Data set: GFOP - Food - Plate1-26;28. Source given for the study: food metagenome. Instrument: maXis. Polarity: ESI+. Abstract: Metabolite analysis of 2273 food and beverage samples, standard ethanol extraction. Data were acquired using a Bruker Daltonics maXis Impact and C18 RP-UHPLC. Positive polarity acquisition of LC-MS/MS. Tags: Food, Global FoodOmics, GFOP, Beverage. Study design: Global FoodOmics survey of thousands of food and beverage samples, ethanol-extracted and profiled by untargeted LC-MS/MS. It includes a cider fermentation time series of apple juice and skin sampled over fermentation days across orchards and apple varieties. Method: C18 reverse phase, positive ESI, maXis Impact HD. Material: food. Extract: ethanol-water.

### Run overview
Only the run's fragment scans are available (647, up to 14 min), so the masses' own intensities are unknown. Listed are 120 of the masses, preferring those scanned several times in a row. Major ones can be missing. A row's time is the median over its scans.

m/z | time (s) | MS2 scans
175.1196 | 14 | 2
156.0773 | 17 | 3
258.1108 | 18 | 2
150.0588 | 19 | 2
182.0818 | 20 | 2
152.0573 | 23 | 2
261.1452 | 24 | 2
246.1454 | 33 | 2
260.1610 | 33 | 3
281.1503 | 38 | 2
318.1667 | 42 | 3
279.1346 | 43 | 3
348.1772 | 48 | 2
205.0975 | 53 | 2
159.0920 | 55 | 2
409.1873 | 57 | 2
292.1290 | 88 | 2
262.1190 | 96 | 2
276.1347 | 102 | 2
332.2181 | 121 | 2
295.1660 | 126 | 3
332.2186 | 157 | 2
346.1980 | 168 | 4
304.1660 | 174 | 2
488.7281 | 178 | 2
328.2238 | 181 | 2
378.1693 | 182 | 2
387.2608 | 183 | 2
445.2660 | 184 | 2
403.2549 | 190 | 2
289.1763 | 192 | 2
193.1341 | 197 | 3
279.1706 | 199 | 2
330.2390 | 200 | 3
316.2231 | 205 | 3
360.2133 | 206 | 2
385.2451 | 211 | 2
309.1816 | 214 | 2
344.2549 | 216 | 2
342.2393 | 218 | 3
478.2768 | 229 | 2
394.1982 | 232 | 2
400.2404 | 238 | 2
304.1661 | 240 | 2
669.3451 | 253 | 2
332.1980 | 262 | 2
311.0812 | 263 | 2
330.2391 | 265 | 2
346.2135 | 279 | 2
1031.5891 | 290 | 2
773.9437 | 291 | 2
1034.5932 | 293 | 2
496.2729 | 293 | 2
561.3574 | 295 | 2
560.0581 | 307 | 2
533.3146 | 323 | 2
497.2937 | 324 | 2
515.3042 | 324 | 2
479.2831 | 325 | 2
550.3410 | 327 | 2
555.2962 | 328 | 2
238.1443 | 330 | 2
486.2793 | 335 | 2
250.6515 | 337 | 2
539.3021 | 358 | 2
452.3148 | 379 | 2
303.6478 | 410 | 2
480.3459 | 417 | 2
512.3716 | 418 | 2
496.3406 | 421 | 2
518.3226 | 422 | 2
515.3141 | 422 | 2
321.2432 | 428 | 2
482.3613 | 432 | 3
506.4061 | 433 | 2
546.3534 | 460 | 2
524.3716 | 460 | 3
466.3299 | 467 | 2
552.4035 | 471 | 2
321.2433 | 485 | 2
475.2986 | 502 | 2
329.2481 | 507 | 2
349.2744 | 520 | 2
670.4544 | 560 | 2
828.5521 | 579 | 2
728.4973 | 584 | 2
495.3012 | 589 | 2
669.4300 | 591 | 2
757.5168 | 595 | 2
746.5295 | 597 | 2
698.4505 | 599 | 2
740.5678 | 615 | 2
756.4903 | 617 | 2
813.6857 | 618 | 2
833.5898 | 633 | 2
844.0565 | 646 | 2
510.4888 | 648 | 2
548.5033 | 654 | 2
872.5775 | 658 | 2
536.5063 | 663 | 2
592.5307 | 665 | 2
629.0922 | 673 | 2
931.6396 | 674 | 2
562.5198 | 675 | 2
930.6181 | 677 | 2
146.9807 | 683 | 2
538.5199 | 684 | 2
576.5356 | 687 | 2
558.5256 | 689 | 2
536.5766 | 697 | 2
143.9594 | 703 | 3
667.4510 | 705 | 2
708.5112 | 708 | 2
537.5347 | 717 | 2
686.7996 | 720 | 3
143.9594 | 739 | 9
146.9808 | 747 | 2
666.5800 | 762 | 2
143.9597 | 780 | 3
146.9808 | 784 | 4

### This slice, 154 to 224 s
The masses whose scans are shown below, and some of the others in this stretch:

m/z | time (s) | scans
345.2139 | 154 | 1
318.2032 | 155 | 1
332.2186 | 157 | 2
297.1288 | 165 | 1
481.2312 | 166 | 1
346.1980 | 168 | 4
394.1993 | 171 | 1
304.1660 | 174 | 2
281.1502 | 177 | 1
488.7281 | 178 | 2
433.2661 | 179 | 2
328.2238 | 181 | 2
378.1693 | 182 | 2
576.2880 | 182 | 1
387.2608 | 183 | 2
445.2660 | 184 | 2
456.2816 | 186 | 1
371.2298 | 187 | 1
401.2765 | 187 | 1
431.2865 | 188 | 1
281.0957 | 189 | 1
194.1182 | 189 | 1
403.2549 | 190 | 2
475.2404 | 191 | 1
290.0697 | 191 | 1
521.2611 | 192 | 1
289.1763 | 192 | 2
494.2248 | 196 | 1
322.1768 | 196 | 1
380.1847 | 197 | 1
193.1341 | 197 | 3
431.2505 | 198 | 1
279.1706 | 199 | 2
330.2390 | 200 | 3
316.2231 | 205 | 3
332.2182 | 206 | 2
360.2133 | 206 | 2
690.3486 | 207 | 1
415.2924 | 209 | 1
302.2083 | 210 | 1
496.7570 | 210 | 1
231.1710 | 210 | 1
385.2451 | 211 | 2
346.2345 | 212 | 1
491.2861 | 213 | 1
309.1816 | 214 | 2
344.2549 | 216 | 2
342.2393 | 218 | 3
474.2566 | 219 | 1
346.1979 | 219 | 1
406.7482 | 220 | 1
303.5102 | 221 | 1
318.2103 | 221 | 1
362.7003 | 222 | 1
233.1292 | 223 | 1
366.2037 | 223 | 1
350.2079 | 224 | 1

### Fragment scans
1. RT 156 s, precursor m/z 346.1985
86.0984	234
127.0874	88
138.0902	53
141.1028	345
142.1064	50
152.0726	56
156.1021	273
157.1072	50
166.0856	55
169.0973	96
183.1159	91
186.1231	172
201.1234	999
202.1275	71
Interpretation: Tentative composition C15H28N3O6+. Estimated probability 0.76.
Assigned peaks: 127.0874 C6H11N2O+; 141.1028 C7H13N2O+; 156.1021 C8H14NO2+; 169.0973 C8H13N2O2+; 201.1234 C9H17N2O3+
Ranked candidates for C15H27N3O6 [M+H]+: Leu-Asp-Val, CC(C)CC(N)C(=O)NC(CC(=O)O)C(=O)NC(C(=O)O)C(C)C 0.18; Asp-Leu-Val, CC(C)CC(NC(=O)C(N)CC(=O)O)C(=O)NC(C(=O)O)C(C)C 0.10; Asp-Ile-Val, CCC(C)C(NC(=O)C(N)CC(=O)O)C(=O)NC(C(=O)O)C(C)C 0.10; Ile-Asp-Val, CCC(C)C(N)C(=O)NC(CC(=O)O)C(=O)NC(C(=O)O)C(C)C 0.06; Val-Asp-Ile, CCC(C)C(NC(=O)C(CC(=O)O)NC(=O)C(N)C(C)C)C(=O)O 0.04; other 0.52

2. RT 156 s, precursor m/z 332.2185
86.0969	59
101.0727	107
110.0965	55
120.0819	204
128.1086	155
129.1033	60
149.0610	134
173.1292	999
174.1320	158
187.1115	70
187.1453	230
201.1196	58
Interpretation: C15H30N3O5+; most likely C15H29N3O5 as [M+H]+. No structure assigned. Estimated probability 0.97.
Assigned peaks: 86.0969 C5H12N+; 110.0965 C7H12N+; 120.0819 C8H10N+; 129.1033 C6H13N2O+; 149.0610 C9H9O2+; 173.1292 C8H17N2O2+; 187.1115 C13H15O+; 187.1453 C9H19N2O2+
Ranked candidates for C15H29N3O5 [M+H]+: Thr-Val-Ile, CCC(C)C(NC(=O)C(NC(=O)C(N)C(C)O)C(C)C)C(=O)O 0.19; Thr-Val-Leu, CC(C)CC(NC(=O)C(NC(=O)C(N)C(C)O)C(C)C)C(=O)O 0.17; other 0.64

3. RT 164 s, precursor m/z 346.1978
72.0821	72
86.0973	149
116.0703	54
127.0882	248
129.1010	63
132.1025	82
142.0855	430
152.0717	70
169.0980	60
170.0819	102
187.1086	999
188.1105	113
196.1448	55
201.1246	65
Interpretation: [M+H]+ of C15H27N3O6; a weak lead is Asp-Val-Leu, CC(C)CC(NC(=O)C(NC(=O)C(N)CC(=O)O)C(C)C)C(=O)O or something close to it. Estimated probability 0.51. Class: Polypeptides.
Assigned peaks: 86.0973 C5H12N+; 116.0703 C5H10NO2+; 132.1025 C6H14NO2+; 152.0717 C8H10NO2+; 169.0980 C8H13N2O2+; 170.0819 C8H12NO3+; 187.1086 C8H15N2O3+; 196.1448 C10H18N3O+; 201.1246 C9H17N2O3+
Ranked candidates for C15H27N3O6 [M+H]+: Asp-Val-Leu, CC(C)CC(NC(=O)C(NC(=O)C(N)CC(=O)O)C(C)C)C(=O)O 0.15; Asp-Val-Ile, CCC(C)C(NC(=O)C(NC(=O)C(N)CC(=O)O)C(C)C)C(=O)O 0.08; other 0.77

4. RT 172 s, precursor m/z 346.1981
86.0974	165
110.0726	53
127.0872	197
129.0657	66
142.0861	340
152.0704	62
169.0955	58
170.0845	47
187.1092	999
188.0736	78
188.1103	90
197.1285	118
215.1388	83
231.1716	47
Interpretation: [M+H]+ of C15H27N3O6; a weak lead is Asp-Val-Leu, CC(C)CC(NC(=O)C(NC(=O)C(N)CC(=O)O)C(C)C)C(=O)O or something close to it. Estimated probability 0.50. Class: Polypeptides.
Assigned peaks: 86.0974 C5H12N+; 127.0872 C6H11N2O+; 129.0657 C5H9N2O2+; 142.0861 C7H12NO2+; 152.0704 C8H10NO2+; 187.1092 C8H15N2O3+; 197.1285 C10H17N2O2+; 215.1388 C10H19N2O3+; 231.1716 C11H23N2O3+
Ranked candidates for C15H27N3O6 [M+H]+: Asp-Val-Leu, CC(C)CC(NC(=O)C(NC(=O)C(N)CC(=O)O)C(C)C)C(=O)O 0.14; Asp-Val-Ile, CCC(C)C(NC(=O)C(NC(=O)C(N)CC(=O)O)C(C)C)C(=O)O 0.08; other 0.78

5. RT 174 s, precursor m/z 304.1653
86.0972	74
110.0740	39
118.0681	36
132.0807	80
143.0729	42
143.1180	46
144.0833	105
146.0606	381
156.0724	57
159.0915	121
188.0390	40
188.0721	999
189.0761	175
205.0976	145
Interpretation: [M+H]+ of C16H21N3O3; a weak lead is Val-trp, CC(C)C(N)C(=O)NC(Cc1c[nH]c2ccccc12)C(=O)O or something close to it. Estimated probability 0.62.
Assigned peaks: 86.0972 C5H12N+; 132.0807 C9H10N+; 143.1180 C7H15N2O+; 146.0606 C9H8NO+; 159.0915 C10H11N2+; 188.0721 C11H10NO2+; 205.0976 C11H13N2O2+

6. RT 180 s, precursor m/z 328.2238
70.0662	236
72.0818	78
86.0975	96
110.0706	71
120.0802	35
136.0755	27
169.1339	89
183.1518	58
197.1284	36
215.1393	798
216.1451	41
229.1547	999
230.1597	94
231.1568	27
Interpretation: C16H30N3O4+; most likely C16H29N3O4 as [M+H]+. No structure assigned. Estimated probability 0.95.
Assigned peaks: 70.0662 C4H8N+; 72.0818 C4H10N+; 86.0975 C5H12N+; 110.0706 C5H8N3+; 169.1339 C9H17N2O+; 215.1393 C10H19N2O3+; 229.1547 C11H21N2O3+
Ranked candidates for C16H29N3O4 [M+H]+: Ile-Pro-Val, CCC(C)C(N)C(=O)N1CCCC1C(=O)NC(C(=O)O)C(C)C 0.28; Leu-Pro-Val, CC(C)CC(N)C(=O)N1CCCC1C(=O)NC(C(=O)O)C(C)C 0.14; Diprotin B, CC(C)CC(NC(=O)C1CCCN1C(=O)C(N)C(C)C)C(=O)O 0.08; CCC(C)C(NC(=O)C1CCCN1C(=O)C(N)C(C)C)C(=O)O 0.06; other 0.44

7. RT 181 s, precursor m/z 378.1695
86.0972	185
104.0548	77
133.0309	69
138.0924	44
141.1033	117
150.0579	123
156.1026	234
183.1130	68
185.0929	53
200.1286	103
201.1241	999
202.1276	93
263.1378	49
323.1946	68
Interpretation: C15H28N3O6S+; most likely C15H27N3O6S as [M+H]+. No structure assigned. Estimated probability 0.96. Class: Polypeptides.
Assigned peaks: 86.0972 C5H12N+; 138.0924 C8H12NO+; 141.1033 C7H13N2O+; 150.0579 C5H12NO2S+; 156.1026 C8H14NO2+; 183.1130 C9H15N2O2+; 185.0929 C8H13N2O3+; 200.1286 C10H18NO3+; 201.1241 C9H17N2O3+
Ranked candidates for C15H27N3O6S [M+H]+: Asp-Leu-Met, CSCCC(NC(=O)C(CC(C)C)NC(=O)C(N)CC(=O)O)C(=O)O 0.06; Asp-Ile-Met, CCC(C)C(NC(=O)C(N)CC(=O)O)C(=O)NC(CCSC)C(=O)O 0.06; other 0.88

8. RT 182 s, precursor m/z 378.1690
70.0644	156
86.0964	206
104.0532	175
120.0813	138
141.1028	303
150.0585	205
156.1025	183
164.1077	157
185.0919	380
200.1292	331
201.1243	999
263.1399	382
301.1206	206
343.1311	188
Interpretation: C15H28N3O6S+; most likely C15H27N3O6S as [M+H]+. No structure assigned. Estimated probability 0.89. Class: Polypeptides.
Assigned peaks: 70.0644 C4H8N+; 86.0964 C5H12N+; 104.0532 C4H10NS+; 120.0813 C8H10N+; 141.1028 C7H13N2O+; 150.0585 C5H12NO2S+; 156.1025 C8H14NO2+; 164.1077 C10H14NO+; 185.0919 C8H13N2O3+; 200.1292 C10H18NO3+; 201.1243 C9H17N2O3+; 263.1399 C14H19N2O3+
Ranked candidates for C15H27N3O6S [M+H]+: Asp-Leu-Met, CSCCC(NC(=O)C(CC(C)C)NC(=O)C(N)CC(=O)O)C(=O)O 0.06; Asp-Ile-Met, CCC(C)C(NC(=O)C(N)CC(=O)O)C(=O)NC(CCSC)C(=O)O 0.06; other 0.88

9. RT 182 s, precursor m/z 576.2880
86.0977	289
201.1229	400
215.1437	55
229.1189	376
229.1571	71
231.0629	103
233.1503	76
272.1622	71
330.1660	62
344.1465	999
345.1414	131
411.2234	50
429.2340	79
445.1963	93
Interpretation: Tentative composition C24H42N5O11+. Estimated probability 0.69.
Assigned peaks: 86.0977 C5H12N+; 215.1437 C15H19O+; 229.1189 C10H17N2O4+; 231.0629 C8H11N2O6+; 233.1503 C10H21N2O4+; 272.1622 C12H22N3O4+; 330.1660 C14H24N3O6+; 344.1465 C14H22N3O7+

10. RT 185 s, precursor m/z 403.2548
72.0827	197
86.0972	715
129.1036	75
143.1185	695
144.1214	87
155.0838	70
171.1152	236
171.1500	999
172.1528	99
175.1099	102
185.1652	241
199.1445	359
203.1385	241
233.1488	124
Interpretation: C18H35N4O6+; most likely C18H34N4O6 as [M+H]+. No structure assigned. Estimated probability 0.87. Class: Polypeptides. A better scan would help confirm this.
Assigned peaks: 86.0972 C5H12N+; 143.1185 C7H15N2O+; 171.1500 C9H19N2O+; 185.1652 C10H21N2O+; 199.1445 C10H19N2O2+

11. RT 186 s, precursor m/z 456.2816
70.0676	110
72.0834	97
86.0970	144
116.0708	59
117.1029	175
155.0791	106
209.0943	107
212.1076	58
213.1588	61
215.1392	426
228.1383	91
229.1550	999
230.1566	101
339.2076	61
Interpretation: Tentative composition C21H38N5O6+. Estimated probability 0.59.
Assigned peaks: 86.0970 C5H12N+; 116.0708 C5H10NO2+; 117.1029 C5H13N2O+; 212.1076 C14H14NO+; 215.1392 C10H19N2O3+; 228.1383 C15H18NO+; 229.1550 C11H21N2O3+

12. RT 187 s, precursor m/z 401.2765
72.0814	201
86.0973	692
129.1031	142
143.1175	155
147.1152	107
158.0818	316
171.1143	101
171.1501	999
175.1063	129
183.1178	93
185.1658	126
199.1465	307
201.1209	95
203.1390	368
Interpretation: Fragments with one fitting formula: 171.1501 C9H19N2O+, 158.0818 C7H12NO3+, 129.1031 C6H13N2O+, 86.0973 C5H12N+, 72.0814 C4H10N+.

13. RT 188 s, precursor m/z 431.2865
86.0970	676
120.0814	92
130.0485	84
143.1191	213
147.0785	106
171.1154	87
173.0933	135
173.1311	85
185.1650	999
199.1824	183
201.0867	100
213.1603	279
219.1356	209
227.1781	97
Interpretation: C20H39N4O6+; most likely C20H38N4O6 as [M+H]+. No structure assigned. Estimated probability 0.77. Class: Polypeptides.
Assigned peaks: 86.0970 C5H12N+; 120.0814 C8H10N+; 143.1191 C7H15N2O+; 173.0933 C7H13N2O3+; 185.1650 C10H21N2O+; 201.0867 C8H13N2O4+; 213.1603 C11H21N2O2+; 219.1356 C9H19N2O4+

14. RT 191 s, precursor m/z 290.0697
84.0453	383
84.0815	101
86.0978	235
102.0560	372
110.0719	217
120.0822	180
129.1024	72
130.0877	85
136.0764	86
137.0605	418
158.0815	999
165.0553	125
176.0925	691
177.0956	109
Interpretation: Candidate ion formulas, none certain: C11H16NO6S+ 0.36. Fragments with one fitting formula: 158.0815 C7H12NO3+, 137.0605 C8H9O2+, 136.0764 C8H10NO+, 102.0560 C4H8NO2+, 84.0815 C5H10N+, 84.0453 C4H6NO+.

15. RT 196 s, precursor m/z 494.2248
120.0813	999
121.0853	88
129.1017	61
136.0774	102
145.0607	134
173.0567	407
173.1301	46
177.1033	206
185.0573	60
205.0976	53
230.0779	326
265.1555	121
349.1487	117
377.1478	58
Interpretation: Fragments with one fitting formula: 145.0607 C5H9N2O3+, 120.0813 C8H10N+.

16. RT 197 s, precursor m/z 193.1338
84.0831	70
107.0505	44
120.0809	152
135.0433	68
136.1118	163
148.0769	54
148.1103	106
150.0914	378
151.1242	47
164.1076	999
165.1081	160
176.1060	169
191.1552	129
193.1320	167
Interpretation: Tentative composition C11H17N2O+. Another ion of the same compound would help confirm this. Estimated probability 0.89.
Assigned peaks: 120.0809 C8H10N+; 136.1118 C9H14N+; 148.0769 C9H10NO+; 150.0914 C9H12NO+; 151.1242 C9H15N2+; 164.1076 C10H14NO+; 193.1320 precursor

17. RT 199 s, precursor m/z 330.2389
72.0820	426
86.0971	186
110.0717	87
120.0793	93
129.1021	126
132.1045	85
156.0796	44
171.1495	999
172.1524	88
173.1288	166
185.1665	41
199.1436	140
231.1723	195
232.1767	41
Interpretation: C16H32N3O4+; most likely C16H31N3O4 as [M+H]+. No structure assigned. A better scan would help confirm this. Estimated probability 0.92.
Assigned peaks: 86.0971 C5H12N+; 110.0717 C5H8N3+; 129.1021 C6H13N2O+; 171.1495 C9H19N2O+; 173.1288 C8H17N2O2+

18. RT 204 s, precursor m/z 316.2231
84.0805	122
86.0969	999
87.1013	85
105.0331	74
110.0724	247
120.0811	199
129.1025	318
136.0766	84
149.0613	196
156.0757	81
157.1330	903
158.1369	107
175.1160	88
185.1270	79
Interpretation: [M+H]+ of C15H29N3O4; a weak lead is Ala-Leu-Ile, CCC(C)C(NC(=O)C(CC(C)C)NC(=O)C(C)N)C(=O)O or something close to it. Estimated probability 0.50.
Assigned peaks: 84.0805 C5H10N+; 86.0969 C5H12N+; 105.0331 C7H5O+; 110.0724 C5H8N3+; 120.0811 C8H10N+; 129.1025 C6H13N2O+; 136.0766 C8H10NO+

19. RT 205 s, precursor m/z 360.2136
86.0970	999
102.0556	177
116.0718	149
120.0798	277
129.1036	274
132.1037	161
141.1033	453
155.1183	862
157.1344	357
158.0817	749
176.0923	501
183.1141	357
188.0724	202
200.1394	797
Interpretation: Tentative composition C16H30N3O6+. Estimated probability 0.77.
Assigned peaks: 86.0970 C5H12N+; 102.0556 C4H8NO2+; 116.0718 C5H10NO2+; 129.1036 C6H13N2O+; 141.1033 C7H13N2O+; 155.1183 C8H15N2O+; 157.1344 C8H17N2O+; 158.0817 C7H12NO3+; 176.0923 C7H14NO4+; 183.1141 C9H15N2O2+; 200.1394 C9H18N3O2+
Ranked candidates for C16H29N3O6 [M+H]+: Asp-Ile-Leu, CCC(C)C(NC(=O)C(N)CC(=O)O)C(=O)NC(CC(C)C)C(=O)O 0.06; Leu-Asp-Leu, CC(C)CC(N)C(=O)NC(CC(=O)O)C(=O)NC(CC(C)C)C(=O)O 0.05; Asp-Ile-Ile, CCC(C)C(NC(=O)C(NC(=O)C(N)CC(=O)O)C(C)CC)C(=O)O 0.04; Asp-Leu-Leu, CC(C)CC(NC(=O)C(CC(C)C)NC(=O)C(N)CC(=O)O)C(=O)O 0.04; CC(=O)NC(CO)C(=O)NC(CC(C)C)C(=O)NC(C(=O)O)C(C)C 0.04; other 0.77

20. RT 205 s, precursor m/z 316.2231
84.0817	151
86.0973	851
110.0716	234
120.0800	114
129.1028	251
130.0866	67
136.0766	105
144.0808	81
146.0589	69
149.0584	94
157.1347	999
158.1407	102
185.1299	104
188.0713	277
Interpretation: [M+H]+ of C15H29N3O4; a weak lead is Ala-Leu-Ile, CCC(C)C(NC(=O)C(CC(C)C)NC(=O)C(C)N)C(=O)O or something close to it. Estimated probability 0.50.
Assigned peaks: 84.0817 C5H10N+; 86.0973 C5H12N+; 110.0716 C5H8N3+; 129.1028 C6H13N2O+; 130.0866 C6H12NO2+; 136.0766 C8H10NO+; 144.0808 C10H10N+; 157.1347 C8H17N2O+; 185.1299 C9H17N2O2+

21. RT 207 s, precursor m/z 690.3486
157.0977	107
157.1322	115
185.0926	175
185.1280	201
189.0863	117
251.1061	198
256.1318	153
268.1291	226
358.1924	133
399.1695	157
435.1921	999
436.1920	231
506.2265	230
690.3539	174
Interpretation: Fragments with one fitting formula: 157.0977 C7H13N2O2+.

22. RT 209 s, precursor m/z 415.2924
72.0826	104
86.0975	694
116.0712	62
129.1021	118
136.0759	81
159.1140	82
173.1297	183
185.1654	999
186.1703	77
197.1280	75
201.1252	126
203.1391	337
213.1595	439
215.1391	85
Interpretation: C20H39N4O5+; most likely C20H38N4O5 as [M+H]+. No structure assigned. Estimated probability 0.90.
Assigned peaks: 86.0975 C5H12N+; 116.0712 C5H10NO2+; 129.1021 C6H13N2O+; 136.0759 C8H10NO+; 159.1140 C7H15N2O2+; 173.1297 C8H17N2O2+; 185.1654 C10H21N2O+; 203.1391 C9H19N2O3+; 213.1595 C11H21N2O2+; 215.1391 C10H19N2O3+

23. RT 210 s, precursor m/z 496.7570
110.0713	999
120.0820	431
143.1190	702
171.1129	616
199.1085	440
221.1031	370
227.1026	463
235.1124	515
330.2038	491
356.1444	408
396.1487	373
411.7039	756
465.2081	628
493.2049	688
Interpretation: Fragments with one fitting formula: 143.1190 C7H15N2O+, 110.0713 C5H8N3+.

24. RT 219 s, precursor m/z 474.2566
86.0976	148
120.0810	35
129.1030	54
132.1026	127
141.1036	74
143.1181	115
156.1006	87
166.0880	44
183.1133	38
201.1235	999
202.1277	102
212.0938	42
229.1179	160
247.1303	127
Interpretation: C20H36N5O8+; most likely C20H35N5O8 as [M+H]+. No structure assigned. Estimated probability 0.86.
Assigned peaks: 86.0976 C5H12N+; 129.1030 C6H13N2O+; 132.1026 C6H14NO2+; 141.1036 C7H13N2O+; 143.1181 C7H15N2O+; 201.1235 C9H17N2O3+; 212.0938 C11H10N5+; 247.1303 C10H19N2O5+

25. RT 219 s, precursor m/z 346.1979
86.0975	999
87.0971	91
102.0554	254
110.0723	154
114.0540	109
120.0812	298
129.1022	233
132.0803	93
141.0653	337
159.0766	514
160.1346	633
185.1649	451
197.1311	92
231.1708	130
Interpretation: Tentative composition C15H28N3O6+. This spectrum alone may not be enough to confirm it. Estimated probability 0.62.
Assigned peaks: 86.0975 C5H12N+; 102.0554 C4H8NO2+; 110.0723 C5H8N3+; 120.0812 C8H10N+; 129.1022 C6H13N2O+; 132.0803 C9H10N+; 141.0653 C6H9N2O2+; 159.0766 C6H11N2O3+; 160.1346 C8H18NO2+; 185.1649 C10H21N2O+; 231.1708 C11H23N2O3+

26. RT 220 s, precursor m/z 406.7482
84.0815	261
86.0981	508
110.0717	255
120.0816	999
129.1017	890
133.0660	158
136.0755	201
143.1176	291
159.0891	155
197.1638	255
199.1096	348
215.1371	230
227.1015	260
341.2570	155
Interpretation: Fragments with one fitting formula: 120.0816 C8H10N+, 110.0717 C5H8N3+, 84.0815 C5H10N+.

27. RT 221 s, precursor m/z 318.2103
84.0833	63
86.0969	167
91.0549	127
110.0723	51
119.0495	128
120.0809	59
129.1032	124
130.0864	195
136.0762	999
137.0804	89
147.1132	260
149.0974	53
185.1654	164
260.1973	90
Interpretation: Candidate ion formulas, none certain: C16H32NO3S+ 0.43. Fragments with one fitting formula: 147.1132 C6H15N2O2+, 91.0549 C7H7+, 86.0969 C5H12N+.

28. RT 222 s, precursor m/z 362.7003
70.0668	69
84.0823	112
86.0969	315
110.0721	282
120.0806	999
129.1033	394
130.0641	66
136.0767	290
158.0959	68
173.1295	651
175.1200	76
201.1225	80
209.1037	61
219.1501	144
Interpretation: Fragments with one fitting formula: 136.0767 C8H10NO+, 129.1033 C6H13N2O+, 120.0806 C8H10N+, 86.0969 C5H12N+.

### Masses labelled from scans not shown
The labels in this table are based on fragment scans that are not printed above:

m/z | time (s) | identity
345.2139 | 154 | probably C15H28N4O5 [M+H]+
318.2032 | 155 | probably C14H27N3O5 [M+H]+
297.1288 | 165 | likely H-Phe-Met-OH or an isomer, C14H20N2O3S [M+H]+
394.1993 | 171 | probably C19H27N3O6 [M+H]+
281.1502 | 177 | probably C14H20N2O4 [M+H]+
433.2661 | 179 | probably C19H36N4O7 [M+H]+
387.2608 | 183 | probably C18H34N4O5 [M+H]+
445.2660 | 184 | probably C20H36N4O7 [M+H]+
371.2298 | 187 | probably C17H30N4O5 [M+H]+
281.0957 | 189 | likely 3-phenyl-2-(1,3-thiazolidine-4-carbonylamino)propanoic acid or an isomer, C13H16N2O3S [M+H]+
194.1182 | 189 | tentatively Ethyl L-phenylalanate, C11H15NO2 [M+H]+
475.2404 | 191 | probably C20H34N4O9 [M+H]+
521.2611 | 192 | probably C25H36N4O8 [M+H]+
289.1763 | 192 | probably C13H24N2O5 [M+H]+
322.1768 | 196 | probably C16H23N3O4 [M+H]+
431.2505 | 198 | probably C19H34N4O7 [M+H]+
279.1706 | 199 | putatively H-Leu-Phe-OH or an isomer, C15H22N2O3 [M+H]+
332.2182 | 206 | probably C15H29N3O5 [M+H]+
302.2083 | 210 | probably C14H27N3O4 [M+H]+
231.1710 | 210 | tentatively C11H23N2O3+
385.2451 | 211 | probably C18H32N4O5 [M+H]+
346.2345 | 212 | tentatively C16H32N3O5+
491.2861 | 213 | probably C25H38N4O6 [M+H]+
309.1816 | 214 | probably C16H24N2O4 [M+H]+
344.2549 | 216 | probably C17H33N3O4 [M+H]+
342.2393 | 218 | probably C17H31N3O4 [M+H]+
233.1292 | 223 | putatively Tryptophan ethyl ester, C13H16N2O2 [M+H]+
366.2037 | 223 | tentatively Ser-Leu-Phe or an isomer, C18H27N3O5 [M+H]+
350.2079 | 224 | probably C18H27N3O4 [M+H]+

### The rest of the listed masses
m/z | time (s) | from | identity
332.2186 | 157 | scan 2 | probably C15H29N3O5 [M+H]+
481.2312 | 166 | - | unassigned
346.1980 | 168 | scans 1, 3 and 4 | tentatively Asp-Val-Leu or an isomer, C15H27N3O6 [M+H]+
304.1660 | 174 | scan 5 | tentatively Val-trp or an isomer, C16H21N3O3 [M+H]+
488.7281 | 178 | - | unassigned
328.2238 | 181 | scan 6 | probably C16H29N3O4 [M+H]+
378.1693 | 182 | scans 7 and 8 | probably C15H27N3O6S [M+H]+
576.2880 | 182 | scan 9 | tentatively C24H42N5O11+
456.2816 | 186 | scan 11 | tentatively C21H38N5O6+
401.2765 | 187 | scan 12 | unassigned
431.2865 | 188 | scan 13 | probably C20H38N4O6 [M+H]+
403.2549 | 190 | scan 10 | probably C18H34N4O6 [M+H]+
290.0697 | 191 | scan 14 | unassigned
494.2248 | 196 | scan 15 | unassigned
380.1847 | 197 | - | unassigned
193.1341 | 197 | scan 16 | tentatively C11H17N2O+
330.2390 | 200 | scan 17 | probably C16H31N3O4 [M+H]+
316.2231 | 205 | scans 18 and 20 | tentatively Ala-Leu-Ile or an isomer, C15H29N3O4 [M+H]+
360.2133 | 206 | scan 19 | tentatively C16H30N3O6+
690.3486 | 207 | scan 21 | unassigned
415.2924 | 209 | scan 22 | probably C20H38N4O5 [M+H]+
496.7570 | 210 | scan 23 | unassigned
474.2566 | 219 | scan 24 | probably C20H35N5O8 [M+H]+
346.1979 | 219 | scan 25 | tentatively C15H28N3O6+
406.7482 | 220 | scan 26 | unassigned
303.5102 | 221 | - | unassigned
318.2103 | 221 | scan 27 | unassigned
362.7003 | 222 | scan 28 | unassigned